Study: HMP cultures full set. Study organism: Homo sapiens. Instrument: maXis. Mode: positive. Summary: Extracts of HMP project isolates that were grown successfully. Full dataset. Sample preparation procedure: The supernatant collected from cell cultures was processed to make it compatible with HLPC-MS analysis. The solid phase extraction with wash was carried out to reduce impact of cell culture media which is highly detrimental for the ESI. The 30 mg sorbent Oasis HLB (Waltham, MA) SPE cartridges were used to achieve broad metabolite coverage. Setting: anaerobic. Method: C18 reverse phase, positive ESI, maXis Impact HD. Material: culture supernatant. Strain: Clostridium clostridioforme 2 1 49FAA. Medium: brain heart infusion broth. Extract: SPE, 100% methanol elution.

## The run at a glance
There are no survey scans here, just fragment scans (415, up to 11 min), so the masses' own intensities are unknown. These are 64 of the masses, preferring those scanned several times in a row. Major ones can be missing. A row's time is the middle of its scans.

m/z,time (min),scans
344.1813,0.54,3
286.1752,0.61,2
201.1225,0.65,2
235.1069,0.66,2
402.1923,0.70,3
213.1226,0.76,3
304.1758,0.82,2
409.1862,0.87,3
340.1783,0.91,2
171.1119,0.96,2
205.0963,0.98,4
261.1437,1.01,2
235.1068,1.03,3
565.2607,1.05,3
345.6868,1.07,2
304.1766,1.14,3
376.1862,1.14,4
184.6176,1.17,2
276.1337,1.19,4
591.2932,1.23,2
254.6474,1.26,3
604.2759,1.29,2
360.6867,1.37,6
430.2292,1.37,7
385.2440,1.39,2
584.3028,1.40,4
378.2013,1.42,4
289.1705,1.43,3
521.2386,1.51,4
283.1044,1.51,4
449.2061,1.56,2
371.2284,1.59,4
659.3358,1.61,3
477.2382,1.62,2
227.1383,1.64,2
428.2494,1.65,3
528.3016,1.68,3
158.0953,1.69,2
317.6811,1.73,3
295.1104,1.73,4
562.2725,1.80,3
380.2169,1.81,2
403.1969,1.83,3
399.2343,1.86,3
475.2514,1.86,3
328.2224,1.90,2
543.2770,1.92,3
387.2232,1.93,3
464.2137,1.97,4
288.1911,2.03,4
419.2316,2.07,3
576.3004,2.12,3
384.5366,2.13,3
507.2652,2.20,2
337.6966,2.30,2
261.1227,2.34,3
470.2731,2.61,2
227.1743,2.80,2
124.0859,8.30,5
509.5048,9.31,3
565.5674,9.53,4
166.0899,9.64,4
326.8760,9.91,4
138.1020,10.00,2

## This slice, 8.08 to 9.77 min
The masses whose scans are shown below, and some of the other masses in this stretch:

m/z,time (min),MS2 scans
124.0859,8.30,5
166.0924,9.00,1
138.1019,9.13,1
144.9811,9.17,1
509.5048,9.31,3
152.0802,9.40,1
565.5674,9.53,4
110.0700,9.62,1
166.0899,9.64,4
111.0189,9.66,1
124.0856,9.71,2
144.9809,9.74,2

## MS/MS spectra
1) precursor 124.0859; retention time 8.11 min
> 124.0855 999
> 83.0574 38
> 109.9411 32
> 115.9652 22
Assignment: Ion formula C6H10N3+; adduct and structure open. A better scan would help confirm this.

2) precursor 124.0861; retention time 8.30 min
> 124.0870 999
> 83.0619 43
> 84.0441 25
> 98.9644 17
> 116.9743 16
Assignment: Ion formula C6H10N3+; adduct and structure open. A better scan would help confirm this.

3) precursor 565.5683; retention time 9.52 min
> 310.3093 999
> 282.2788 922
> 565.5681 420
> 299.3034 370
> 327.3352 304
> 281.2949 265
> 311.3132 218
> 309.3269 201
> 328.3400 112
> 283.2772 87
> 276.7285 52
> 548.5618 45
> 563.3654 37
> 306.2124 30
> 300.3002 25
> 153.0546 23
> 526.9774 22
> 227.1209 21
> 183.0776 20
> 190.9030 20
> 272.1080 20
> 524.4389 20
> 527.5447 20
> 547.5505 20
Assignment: Likely N-[2-(hexadecanoylamino)ethyl]octadecanamide, CCCCCCCCCCCCCCCCCC(=O)NCCNC(=O)CCCCCCCCCCCCCCC or a close isomer (C36H72N2O2, [M+H]+). Estimated probability 0.72.
Peaks: m/z 281.2949 C18H37N2+; m/z 282.2788 C18H36NO+; m/z 299.3034 C18H39N2O+; m/z 309.3269 C20H41N2+; m/z 310.3093 C20H40NO+; m/z 327.3352 C20H43N2O+; m/z 565.5681 C36H73N2O2+ (precursor)

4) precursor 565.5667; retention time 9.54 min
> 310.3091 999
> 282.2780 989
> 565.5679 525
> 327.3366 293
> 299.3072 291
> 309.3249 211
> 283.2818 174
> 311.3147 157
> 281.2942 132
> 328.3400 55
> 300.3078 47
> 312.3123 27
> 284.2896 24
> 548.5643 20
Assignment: Likely N-[2-(hexadecanoylamino)ethyl]octadecanamide, CCCCCCCCCCCCCCCCCC(=O)NCCNC(=O)CCCCCCCCCCCCCCC or a close isomer (C36H72N2O2, [M+H]+). Estimated probability 0.73. Likely class: Fatty Acyls.
Peaks: m/z 281.2942 C18H37N2+; m/z 282.2780 C18H36NO+; m/z 299.3072 C18H39N2O+; m/z 309.3249 C20H41N2+; m/z 310.3091 C20H40NO+; m/z 327.3366 C20H43N2O+; m/z 565.5679 C36H73N2O2+ (precursor)

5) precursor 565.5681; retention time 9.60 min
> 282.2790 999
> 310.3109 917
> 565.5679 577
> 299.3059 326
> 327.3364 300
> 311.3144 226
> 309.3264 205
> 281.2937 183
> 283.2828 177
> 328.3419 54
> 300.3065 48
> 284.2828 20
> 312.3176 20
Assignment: Likely N-[2-(hexadecanoylamino)ethyl]octadecanamide, CCCCCCCCCCCCCCCCCC(=O)NCCNC(=O)CCCCCCCCCCCCCCC or a close isomer (C36H72N2O2, [M+H]+). Estimated probability 0.73. Likely class: Fatty Acyls.
Peaks: m/z 281.2937 C18H37N2+; m/z 282.2790 C18H36NO+; m/z 299.3059 C18H39N2O+; m/z 309.3264 C20H41N2+; m/z 310.3109 C20H40NO+; m/z 327.3364 C20H43N2O+; m/z 565.5679 C36H73N2O2+ (precursor)

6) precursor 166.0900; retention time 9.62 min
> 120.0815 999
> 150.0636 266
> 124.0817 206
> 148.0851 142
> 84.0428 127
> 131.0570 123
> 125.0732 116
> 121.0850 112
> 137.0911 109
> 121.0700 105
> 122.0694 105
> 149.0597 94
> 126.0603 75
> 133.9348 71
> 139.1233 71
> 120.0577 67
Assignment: No formula scored well. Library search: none.

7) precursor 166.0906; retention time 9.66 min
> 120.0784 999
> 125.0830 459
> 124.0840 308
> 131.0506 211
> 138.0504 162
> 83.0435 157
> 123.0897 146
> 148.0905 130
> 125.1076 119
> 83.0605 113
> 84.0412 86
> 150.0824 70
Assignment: No formula scored well. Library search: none.

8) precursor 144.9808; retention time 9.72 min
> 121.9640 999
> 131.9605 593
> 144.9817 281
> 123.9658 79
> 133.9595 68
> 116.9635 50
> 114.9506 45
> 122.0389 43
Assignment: Best ion formula, uncertain: C2H7ClO3P+. A better scan would help confirm this. Much of the strong signal is not assigned to this ion.

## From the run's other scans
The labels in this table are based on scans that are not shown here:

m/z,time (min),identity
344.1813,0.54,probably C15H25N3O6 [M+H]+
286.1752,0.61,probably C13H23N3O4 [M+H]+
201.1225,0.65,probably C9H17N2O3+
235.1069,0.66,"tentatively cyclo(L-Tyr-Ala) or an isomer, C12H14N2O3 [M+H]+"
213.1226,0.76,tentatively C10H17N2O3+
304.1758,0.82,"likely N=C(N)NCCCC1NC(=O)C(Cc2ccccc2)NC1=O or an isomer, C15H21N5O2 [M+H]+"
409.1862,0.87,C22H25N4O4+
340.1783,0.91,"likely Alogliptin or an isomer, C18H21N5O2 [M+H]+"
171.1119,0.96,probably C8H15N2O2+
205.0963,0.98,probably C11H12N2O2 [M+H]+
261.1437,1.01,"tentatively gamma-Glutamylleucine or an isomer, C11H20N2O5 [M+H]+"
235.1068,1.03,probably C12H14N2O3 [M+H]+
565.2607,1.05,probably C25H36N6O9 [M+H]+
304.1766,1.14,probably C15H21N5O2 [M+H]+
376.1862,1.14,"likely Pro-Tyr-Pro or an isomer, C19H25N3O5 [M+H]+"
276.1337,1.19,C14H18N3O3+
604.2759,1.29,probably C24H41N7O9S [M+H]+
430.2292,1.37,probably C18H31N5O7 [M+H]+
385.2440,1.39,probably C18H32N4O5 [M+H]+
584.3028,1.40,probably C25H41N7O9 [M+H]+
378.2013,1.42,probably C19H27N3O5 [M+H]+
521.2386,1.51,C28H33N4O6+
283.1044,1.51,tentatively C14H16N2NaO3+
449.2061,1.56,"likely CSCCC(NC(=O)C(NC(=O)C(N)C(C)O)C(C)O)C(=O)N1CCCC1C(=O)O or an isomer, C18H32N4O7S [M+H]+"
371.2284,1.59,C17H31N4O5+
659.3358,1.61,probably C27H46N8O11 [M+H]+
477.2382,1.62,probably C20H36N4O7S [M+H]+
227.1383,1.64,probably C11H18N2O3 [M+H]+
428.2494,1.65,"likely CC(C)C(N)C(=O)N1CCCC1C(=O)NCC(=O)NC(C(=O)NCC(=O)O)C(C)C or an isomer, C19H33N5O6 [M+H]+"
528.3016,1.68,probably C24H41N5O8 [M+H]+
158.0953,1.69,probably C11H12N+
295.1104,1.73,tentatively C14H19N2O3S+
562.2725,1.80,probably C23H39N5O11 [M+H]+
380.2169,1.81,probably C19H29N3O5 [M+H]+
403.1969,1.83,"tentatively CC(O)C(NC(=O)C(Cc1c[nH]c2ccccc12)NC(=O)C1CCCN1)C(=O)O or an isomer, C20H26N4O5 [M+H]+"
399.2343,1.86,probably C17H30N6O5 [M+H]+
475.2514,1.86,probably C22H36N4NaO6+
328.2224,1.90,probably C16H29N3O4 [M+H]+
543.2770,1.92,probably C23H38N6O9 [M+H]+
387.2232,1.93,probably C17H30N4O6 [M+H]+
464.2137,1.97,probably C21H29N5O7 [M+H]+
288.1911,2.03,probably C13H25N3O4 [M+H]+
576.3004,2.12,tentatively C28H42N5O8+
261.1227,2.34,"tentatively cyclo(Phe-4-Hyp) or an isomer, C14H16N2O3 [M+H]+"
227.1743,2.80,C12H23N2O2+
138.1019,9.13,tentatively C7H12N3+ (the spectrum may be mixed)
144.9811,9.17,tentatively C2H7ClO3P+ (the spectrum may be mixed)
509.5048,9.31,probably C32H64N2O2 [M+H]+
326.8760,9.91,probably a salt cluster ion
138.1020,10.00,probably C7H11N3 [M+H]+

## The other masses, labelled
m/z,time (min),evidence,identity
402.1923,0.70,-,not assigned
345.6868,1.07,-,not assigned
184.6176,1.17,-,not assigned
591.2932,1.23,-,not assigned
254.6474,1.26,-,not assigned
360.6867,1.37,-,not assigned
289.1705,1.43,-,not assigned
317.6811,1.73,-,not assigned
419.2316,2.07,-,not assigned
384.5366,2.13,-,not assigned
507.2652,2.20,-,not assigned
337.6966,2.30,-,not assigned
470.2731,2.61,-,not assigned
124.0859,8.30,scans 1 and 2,probably C6H10N3+
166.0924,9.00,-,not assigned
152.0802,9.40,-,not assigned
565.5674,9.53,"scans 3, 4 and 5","likely N-[2-(hexadecanoylamino)ethyl]octadecanamide or an isomer, C36H72N2O2 [M+H]+, usually a lab contaminant"
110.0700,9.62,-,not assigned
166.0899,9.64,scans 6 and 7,not assigned
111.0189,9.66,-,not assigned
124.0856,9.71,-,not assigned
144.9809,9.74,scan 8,tentatively C2H7ClO3P+ (the spectrum may be mixed)